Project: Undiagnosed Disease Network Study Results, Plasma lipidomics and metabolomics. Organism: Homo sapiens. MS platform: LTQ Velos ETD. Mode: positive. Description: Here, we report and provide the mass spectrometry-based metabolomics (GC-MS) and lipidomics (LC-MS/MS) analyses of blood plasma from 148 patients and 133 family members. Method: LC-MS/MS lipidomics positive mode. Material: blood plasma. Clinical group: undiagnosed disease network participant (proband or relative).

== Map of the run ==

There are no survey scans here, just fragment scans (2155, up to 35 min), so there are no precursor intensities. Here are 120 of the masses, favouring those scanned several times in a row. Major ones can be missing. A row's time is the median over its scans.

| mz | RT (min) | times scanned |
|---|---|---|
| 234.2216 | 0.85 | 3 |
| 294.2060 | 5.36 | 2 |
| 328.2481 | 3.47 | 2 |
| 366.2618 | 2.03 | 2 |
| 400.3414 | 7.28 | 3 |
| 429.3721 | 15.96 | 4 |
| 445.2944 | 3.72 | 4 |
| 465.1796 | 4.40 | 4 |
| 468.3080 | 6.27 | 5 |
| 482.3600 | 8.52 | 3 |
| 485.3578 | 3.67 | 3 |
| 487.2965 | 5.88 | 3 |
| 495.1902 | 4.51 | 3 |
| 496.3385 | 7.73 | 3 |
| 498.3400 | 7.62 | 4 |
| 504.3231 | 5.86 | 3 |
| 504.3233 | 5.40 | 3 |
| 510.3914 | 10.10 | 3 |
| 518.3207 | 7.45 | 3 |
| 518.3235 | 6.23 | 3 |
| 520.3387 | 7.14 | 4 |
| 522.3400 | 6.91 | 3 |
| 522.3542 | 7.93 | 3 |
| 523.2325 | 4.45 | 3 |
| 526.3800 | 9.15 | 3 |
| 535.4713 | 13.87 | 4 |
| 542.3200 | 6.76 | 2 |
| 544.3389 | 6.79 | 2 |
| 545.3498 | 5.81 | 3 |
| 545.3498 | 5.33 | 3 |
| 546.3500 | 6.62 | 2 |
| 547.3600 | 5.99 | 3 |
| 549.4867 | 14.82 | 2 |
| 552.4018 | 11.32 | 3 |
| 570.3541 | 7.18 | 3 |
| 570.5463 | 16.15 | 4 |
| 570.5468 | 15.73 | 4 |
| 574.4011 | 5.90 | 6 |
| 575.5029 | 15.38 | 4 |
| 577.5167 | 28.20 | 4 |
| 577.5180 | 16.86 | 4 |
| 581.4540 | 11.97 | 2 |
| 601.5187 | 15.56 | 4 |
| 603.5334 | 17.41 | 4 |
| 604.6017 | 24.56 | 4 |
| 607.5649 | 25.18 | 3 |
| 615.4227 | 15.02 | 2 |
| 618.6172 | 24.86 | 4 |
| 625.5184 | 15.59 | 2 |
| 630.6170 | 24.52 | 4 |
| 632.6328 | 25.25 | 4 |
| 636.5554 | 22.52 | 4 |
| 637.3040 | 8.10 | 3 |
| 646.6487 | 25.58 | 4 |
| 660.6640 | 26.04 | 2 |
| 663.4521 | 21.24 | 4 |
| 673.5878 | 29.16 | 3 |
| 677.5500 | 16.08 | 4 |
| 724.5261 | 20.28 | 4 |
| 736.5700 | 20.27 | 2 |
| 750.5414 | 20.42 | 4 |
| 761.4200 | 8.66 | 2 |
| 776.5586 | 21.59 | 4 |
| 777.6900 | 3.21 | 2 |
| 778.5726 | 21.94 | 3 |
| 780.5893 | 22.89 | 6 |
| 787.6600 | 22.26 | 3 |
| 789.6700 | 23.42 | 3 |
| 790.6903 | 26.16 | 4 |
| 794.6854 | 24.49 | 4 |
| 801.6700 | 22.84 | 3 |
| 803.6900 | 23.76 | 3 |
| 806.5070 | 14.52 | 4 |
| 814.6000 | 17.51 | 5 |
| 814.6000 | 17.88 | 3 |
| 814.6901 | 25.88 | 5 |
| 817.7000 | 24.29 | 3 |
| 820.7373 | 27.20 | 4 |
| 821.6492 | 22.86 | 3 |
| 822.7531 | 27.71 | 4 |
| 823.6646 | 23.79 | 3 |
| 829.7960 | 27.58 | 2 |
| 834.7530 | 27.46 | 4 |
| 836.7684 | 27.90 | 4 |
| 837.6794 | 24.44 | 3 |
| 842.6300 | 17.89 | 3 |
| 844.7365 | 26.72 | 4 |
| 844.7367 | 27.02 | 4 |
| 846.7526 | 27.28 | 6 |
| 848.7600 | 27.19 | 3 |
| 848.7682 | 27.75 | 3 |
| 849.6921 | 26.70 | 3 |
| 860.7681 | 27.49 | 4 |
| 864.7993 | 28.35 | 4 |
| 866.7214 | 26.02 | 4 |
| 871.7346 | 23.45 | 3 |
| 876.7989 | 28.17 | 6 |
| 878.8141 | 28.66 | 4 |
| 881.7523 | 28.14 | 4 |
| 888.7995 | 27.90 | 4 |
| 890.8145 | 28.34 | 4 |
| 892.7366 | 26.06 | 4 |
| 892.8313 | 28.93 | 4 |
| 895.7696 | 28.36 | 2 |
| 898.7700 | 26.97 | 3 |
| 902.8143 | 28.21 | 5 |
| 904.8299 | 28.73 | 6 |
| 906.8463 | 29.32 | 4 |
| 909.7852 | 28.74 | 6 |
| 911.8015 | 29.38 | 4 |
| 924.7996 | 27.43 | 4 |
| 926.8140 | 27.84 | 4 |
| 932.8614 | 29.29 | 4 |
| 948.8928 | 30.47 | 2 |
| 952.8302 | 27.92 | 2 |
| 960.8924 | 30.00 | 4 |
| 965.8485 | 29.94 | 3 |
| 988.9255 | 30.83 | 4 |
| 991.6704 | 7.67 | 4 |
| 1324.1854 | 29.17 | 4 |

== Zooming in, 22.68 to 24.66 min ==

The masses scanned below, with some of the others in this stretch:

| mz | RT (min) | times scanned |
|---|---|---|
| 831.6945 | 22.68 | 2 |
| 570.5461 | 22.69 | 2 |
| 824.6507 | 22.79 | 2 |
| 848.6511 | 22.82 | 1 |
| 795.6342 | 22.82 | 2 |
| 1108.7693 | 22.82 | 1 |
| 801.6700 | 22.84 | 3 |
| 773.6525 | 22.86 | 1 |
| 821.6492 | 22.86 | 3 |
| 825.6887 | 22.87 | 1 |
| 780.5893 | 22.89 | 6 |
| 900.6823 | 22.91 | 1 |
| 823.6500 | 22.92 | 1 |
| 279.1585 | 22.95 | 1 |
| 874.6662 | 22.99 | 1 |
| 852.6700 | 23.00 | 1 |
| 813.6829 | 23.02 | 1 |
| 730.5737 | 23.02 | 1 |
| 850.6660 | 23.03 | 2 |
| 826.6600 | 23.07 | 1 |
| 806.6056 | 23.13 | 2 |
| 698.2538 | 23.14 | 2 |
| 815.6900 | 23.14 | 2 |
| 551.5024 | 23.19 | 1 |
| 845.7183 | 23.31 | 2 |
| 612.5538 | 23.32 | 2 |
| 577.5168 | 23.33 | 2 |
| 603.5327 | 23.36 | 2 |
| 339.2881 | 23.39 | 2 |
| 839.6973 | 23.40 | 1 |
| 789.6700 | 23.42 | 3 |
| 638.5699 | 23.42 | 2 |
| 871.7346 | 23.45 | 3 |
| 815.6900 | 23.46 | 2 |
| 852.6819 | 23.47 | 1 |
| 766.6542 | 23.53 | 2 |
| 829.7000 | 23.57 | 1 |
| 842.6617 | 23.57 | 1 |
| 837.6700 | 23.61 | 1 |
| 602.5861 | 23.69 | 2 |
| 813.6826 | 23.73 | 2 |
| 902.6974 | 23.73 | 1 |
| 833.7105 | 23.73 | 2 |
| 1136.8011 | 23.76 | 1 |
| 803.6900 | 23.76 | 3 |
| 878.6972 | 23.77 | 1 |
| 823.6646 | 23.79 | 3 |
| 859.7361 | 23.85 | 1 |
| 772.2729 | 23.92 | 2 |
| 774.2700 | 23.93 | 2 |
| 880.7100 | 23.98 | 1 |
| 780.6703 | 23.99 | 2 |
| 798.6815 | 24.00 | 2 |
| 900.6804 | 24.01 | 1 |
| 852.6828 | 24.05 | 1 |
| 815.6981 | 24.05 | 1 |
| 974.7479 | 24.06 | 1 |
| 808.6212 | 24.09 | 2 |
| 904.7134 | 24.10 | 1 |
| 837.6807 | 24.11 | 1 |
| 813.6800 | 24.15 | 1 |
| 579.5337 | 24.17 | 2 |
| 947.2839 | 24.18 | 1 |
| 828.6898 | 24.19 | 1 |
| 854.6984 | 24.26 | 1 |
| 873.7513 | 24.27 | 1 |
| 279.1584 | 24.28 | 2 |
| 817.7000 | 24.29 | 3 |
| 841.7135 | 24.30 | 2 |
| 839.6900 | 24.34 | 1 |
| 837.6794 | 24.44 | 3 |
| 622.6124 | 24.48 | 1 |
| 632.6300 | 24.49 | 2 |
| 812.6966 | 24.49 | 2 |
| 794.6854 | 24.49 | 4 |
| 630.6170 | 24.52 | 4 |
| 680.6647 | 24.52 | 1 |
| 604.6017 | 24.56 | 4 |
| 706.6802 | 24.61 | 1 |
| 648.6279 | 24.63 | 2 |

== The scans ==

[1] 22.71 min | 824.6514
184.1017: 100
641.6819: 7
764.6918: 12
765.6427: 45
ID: The ion is C48H91NO7P+. Class: Glycerophospholipids. This scan alone may not settle the call.

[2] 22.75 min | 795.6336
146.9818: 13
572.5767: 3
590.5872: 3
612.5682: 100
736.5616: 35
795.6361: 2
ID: Ion C44H89N2NaO6P+, likely [M+Na]+ of C44H89N2O6P; structure open.
Fragment ions:
  795.6361 C44H89N2NaO6P+ (precursor)
  736.5616 C41H80NNaO6P+
  612.5682 C39H75NNaO2+
  146.9818 C2H5NaO4P+

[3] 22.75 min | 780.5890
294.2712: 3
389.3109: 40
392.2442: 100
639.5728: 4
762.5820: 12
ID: Ion formula probably C45H83NO7P+. This scan alone may not settle the call.

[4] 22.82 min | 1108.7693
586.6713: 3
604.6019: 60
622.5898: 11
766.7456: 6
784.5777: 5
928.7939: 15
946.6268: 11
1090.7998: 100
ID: Ion C58H110NO18+, likely [M+H]+ of C58H109NO18; structure open. Much of the strong signal is not assigned to this ion.

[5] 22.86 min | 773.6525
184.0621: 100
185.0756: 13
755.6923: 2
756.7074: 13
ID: Elutes with scan 2, and the two masses fit one molecule, C44H89N2O6P, as [M+Na]+ there and [M+H]+ here. That would make the ion C44H90N2O6P+.

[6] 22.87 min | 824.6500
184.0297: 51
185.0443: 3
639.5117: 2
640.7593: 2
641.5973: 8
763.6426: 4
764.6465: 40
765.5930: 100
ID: Ion formula probably C48H91NO7P+. This scan alone may not settle the call.

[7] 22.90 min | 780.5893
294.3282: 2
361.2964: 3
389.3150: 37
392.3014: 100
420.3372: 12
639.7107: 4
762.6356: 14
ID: Ion formula probably C45H83NO7P+.

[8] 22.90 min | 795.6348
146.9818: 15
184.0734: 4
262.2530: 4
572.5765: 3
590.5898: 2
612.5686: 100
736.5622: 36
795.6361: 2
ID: Ion C44H89N2NaO6P+, likely [M+Na]+ of C44H89N2O6P; structure open. Class: Sphingolipids.
Fragment ions:
  795.6361 C44H89N2NaO6P+ (precursor)
  736.5622 C41H80NNaO6P+
  612.5686 C39H75NNaO2+
  146.9818 C2H5NaO4P+

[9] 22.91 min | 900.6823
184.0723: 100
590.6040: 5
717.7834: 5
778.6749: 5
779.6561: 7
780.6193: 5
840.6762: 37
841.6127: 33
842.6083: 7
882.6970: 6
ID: Ion formula probably C54H95NO7P+.
Fragment ions:
  842.6083 C50H85NO7P+
  841.6127 C51H86O7P+
  840.6762 C53H93O5P+•
  184.0723 C5H15NO4P+

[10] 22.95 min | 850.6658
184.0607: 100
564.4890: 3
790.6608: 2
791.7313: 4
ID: Tentatively the lipid PC 42:3 (C50H94NO8P, [M+H-H2O]+). This scan alone may not settle the call.
Fragment ions:
  184.0607 C8H10NO4+

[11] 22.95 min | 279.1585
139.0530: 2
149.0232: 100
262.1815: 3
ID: Ion C16H23O4+, likely [M+H]+ of C16H22O4; structure open. Class: Benzene and substituted derivatives.
Structure candidates for C16H22O4 [M+H]+, most likely first:
  Diisobutyl phthalate, CC(C)COC(=O)c1ccccc1C(=O)OCC(C)C, p=27%
  Dibutyl phthalate, CCCCOC(=O)c1ccccc1C(=O)OCCCC, p=9%
  Octyl hydrogen phthalate, CCCCCCCCOC(=O)c1ccccc1C(=O)O, p=7%
  other, p=57%
Fragment ions:
  149.0232 C8H5O3+

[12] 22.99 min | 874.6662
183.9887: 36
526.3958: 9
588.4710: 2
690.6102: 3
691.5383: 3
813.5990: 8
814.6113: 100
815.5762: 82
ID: Ion formula probably C52H93NO7P+. This scan alone may not settle the call.

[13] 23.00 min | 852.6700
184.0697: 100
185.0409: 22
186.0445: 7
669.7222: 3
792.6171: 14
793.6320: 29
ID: Ion formula probably C50H93NO7P+. The selected precursor is its M+2 isotope peak.

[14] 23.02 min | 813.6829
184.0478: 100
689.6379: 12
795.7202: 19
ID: Ion formula probably C47H94N2O6P+.

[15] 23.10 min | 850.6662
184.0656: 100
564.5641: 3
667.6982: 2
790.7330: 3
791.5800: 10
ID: Tentatively the lipid PC 42:3 (C50H94NO8P, [M+H-H2O]+).

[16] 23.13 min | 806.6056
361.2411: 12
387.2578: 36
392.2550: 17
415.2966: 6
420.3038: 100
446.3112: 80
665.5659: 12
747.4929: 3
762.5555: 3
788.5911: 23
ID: The ion is C47H85NO7P+. Class: Glycerophospholipids. This scan alone may not settle the call.
Fragment ions:
  415.2966 C23H44O4P+
  392.2550 C19H39NO5P+
  361.2411 C25H31NO+•

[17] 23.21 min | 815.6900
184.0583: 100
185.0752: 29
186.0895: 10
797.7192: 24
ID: Ion formula probably C47H94N2O6P+. The selected precursor is its M+2 isotope peak.

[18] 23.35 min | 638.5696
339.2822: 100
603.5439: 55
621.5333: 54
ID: Ion formula probably C39H76NO5+. Much of the strong signal is not assigned to this ion.

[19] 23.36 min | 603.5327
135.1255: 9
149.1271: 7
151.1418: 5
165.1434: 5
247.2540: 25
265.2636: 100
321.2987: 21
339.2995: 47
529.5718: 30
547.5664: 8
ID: Ion formula probably C39H71O4+. This scan alone may not settle the call. Much of the strong signal is not assigned to this ion.

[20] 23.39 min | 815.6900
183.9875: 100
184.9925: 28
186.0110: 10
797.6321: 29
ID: Ion formula probably C47H94N2O6P+. The selected precursor is its M+2 isotope peak.

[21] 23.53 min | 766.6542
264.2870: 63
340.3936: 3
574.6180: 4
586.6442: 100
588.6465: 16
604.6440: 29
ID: The ion is C46H88NO7+. This scan alone may not settle the call.

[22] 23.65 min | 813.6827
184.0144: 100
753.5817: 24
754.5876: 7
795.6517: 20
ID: Ion formula probably C47H94N2O6P+. This scan alone may not settle the call.

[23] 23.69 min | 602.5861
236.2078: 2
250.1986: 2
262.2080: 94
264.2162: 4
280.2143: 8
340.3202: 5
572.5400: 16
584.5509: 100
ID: Likely inorganic or metal-containing ion.

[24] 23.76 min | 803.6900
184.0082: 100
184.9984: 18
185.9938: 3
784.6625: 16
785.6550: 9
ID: Ion formula probably C46H94N2O6P+. The selected precursor is its M+2 isotope peak.

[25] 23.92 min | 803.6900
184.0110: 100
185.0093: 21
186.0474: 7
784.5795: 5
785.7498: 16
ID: Ion formula probably C46H94N2O6P+. The selected precursor is its M+2 isotope peak.

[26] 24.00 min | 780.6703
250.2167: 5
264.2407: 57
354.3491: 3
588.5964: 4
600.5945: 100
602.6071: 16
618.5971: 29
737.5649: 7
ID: Ion C47H90NO7+, likely [M+H-H2O]+ of C47H91NO8; structure open. Class: Sphingolipids. This scan alone may not settle the call.
Fragment ions:
  618.5971 C44H76N+
  600.5945 C37H78NO4+
  250.2167 C16H28NO+

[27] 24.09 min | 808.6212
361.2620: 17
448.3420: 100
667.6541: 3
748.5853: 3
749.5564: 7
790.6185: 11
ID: The ion is C47H87NO7P+. This scan alone may not settle the call.
Fragment ions:
  448.3420 C27H46NO4+
  361.2620 C22H35NO3+•

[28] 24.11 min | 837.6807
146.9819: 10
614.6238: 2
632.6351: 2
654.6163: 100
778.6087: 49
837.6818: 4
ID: Likely the lipid SM 42:1;O2 (C47H95N2O6P, [M+Na]+).
Fragment ions:
  837.6818 C47H95N2NaO6P+ (precursor)
  778.6087 C44H86NNaO6P+
  146.9819 C2H5NaO4P+

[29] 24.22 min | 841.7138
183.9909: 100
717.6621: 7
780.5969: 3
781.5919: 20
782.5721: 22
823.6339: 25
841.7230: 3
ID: Ion formula probably C49H98N2O6P+. This scan alone may not settle the call.

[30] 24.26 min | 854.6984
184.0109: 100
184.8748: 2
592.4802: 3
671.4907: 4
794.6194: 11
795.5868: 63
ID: Ion formula probably C50H97NO7P+. This scan alone may not settle the call. Much of the strong signal is not assigned to this ion.

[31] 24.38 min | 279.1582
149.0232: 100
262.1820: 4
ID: Ion C16H23O4+, likely [M+H]+ of C16H22O4; structure open. Class: Benzene and substituted derivatives. This scan alone may not settle the call.
Structure candidates for C16H22O4 [M+H]+, most likely first:
  Diisobutyl phthalate, CC(C)COC(=O)c1ccccc1C(=O)OCC(C)C, p=27%
  Dibutyl phthalate, CCCCOC(=O)c1ccccc1C(=O)OCCCC, p=7%
  Octyl hydrogen phthalate, CCCCCCCCOC(=O)c1ccccc1C(=O)O, p=5%
  other, p=61%
Fragment ions:
  149.0232 C8H5O3+

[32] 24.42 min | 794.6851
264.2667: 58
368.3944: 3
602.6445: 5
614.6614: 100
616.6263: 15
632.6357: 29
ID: Ion C48H92NO7+, likely [M+H-H2O]+ of C48H93NO8; structure open.
Fragment ions:
  632.6357 C42H82NO2+
  614.6614 C43H84N+

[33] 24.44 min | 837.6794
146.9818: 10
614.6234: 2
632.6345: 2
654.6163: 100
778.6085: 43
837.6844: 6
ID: Likely the lipid SM 42:1;O2 (C47H95N2O6P, [M+Na]+).
Fragment ions:
  837.6844 C47H95N2NaO6P+ (precursor)
  778.6085 C44H86NNaO6P+
  146.9818 C2H5NaO4P+

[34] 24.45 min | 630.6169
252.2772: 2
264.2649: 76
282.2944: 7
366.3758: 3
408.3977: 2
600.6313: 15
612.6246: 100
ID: Ion formula probably C42H80NO2+. This scan alone may not settle the call. Much of the strong signal is not assigned to this ion.

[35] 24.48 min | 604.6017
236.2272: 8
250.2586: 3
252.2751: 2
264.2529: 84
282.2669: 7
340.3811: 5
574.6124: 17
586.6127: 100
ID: The ion is C40H78NO2+. This scan alone may not settle the call. Much of the strong signal is not assigned to this ion.

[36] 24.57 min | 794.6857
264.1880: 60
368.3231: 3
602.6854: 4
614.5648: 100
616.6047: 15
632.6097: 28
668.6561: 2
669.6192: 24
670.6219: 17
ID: Likely the lipid HexCer 42:1;O2 (C48H93NO8, [M+H-H2O]+). This scan alone may not settle the call.
Fragment ions:
  669.6192 C45H81O3+
  616.6047 C41H78NO2+
  614.5648 C41H74O3+•
  264.1880 C20H24+•

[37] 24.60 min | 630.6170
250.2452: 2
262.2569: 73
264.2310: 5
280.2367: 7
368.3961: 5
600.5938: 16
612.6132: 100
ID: Ion formula probably C42H80NO2+. This scan alone may not settle the call.

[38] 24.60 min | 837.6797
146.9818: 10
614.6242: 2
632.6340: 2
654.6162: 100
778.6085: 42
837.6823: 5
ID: Likely the lipid SM 42:1;O2 (C47H95N2O6P, [M+Na]+).
Fragment ions:
  837.6823 C47H95N2NaO6P+ (precursor)
  778.6085 C44H86NNaO6P+
  146.9818 C2H5NaO4P+

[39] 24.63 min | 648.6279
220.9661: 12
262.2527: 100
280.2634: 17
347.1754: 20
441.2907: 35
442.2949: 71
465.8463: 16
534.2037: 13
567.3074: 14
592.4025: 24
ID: Likely the lipid Cer 42:2;O2 (C42H81NO3, [M+H]+).

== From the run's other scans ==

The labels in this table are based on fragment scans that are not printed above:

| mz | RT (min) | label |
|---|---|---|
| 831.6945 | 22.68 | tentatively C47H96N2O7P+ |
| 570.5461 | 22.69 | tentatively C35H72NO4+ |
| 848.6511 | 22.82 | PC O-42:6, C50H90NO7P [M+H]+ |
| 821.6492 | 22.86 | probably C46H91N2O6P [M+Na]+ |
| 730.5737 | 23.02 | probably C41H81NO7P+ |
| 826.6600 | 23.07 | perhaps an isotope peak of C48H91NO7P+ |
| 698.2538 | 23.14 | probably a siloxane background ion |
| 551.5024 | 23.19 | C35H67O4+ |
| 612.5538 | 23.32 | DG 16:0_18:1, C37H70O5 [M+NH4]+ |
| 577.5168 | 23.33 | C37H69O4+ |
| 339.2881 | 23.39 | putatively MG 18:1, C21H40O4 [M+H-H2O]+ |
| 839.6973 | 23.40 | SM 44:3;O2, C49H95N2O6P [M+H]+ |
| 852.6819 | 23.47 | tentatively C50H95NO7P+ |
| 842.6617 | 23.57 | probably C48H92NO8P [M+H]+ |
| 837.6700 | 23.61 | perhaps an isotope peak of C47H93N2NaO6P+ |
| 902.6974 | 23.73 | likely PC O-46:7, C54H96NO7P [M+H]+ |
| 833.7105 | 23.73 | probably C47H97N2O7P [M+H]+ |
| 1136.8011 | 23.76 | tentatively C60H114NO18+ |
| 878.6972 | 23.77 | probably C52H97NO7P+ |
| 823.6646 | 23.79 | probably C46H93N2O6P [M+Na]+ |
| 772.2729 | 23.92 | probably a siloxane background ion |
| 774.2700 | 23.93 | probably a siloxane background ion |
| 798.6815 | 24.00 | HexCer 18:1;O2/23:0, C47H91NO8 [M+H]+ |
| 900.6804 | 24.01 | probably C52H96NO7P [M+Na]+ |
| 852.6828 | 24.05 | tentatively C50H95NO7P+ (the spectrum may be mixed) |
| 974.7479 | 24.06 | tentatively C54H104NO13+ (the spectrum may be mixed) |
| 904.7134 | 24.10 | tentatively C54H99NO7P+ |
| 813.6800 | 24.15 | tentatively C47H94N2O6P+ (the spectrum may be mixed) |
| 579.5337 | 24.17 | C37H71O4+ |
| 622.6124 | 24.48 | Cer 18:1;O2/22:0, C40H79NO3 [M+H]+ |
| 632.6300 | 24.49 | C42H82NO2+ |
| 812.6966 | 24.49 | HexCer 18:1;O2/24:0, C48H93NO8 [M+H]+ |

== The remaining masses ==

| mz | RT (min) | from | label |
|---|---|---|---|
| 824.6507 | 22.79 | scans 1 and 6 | probably C48H91NO7P+ |
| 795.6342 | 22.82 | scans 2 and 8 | probably C44H89N2O6P [M+Na]+ |
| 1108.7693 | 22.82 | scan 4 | probably C58H109NO18 [M+H]+ (the spectrum may be mixed) |
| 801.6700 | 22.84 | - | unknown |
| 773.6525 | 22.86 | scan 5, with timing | probably [M+H]+ of the molecule that gives 795.6342 (C44H89N2O6P) |
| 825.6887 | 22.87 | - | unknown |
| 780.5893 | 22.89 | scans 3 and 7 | tentatively C45H83NO7P+ |
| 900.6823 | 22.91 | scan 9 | tentatively C54H95NO7P+ |
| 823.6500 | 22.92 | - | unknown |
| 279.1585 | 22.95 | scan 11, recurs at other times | probably C16H22O4 [M+H]+ (perhaps background, or a peak's tail) |
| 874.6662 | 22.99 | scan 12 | tentatively C52H93NO7P+ |
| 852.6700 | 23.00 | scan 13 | perhaps an isotope peak of C50H93NO7P+ |
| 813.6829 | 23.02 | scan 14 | tentatively C47H94N2O6P+ |
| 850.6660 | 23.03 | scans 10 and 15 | tentatively PC 42:3, C50H94NO8P [M+H-H2O]+ |
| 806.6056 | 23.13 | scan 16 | probably C47H85NO7P+ |
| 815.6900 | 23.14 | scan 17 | perhaps an isotope peak of C47H94N2O6P+ |
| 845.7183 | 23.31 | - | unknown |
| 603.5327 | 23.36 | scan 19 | tentatively C39H71O4+ (the spectrum may be mixed) |
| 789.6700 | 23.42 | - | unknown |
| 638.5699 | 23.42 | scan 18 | tentatively C39H76NO5+ (the spectrum may be mixed) |
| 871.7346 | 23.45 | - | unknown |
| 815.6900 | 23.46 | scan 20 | perhaps an isotope peak of C47H94N2O6P+ |
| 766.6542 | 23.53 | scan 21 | probably C46H88NO7+ |
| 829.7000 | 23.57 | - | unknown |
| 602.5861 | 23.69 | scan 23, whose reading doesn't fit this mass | unknown |
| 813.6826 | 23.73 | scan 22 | tentatively C47H94N2O6P+ |
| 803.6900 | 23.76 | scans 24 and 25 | perhaps an isotope peak of C46H94N2O6P+ |
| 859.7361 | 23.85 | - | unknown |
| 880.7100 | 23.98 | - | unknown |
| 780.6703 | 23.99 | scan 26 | probably C47H91NO8 [M+H-H2O]+ |
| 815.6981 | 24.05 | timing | probably [M+H]+ of the molecule that gives 837.6807 (likely SM 42:1;O2) |
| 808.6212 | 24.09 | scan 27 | probably C47H87NO7P+ |
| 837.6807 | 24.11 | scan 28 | likely SM 42:1;O2, C47H95N2O6P [M+Na]+ |
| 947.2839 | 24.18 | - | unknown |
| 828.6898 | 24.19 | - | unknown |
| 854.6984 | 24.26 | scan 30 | tentatively C50H97NO7P+ (the spectrum may be mixed) |
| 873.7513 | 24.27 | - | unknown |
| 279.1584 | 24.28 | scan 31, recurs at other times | probably C16H22O4 [M+H]+ (perhaps background, or a peak's tail) |
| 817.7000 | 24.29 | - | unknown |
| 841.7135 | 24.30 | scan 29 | tentatively C49H98N2O6P+ |
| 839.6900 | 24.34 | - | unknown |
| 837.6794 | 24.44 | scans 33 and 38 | likely SM 42:1;O2, C47H95N2O6P [M+Na]+ |
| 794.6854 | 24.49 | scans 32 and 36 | likely HexCer 42:1;O2, C48H93NO8 [M+H-H2O]+ |
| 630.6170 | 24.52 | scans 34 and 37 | tentatively C42H80NO2+ (the spectrum may be mixed) |
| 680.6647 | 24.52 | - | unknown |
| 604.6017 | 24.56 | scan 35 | probably C40H78NO2+ (the spectrum may be mixed) |
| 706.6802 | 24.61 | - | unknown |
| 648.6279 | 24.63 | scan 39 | likely Cer 42:2;O2, C42H81NO3 [M+H]+ |

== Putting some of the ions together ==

- At 22.82 min, 2 masses probably come from one molecule, C44H89N2O6P: 795.6342 [M+Na]+ and 773.6525 [M+H]+.
- At 24.11 min, 2 masses probably come from one molecule, likely SM 42:1;O2 (C47H95N2O6P): 837.6807 [M+Na]+ and 815.6981 [M+H]+.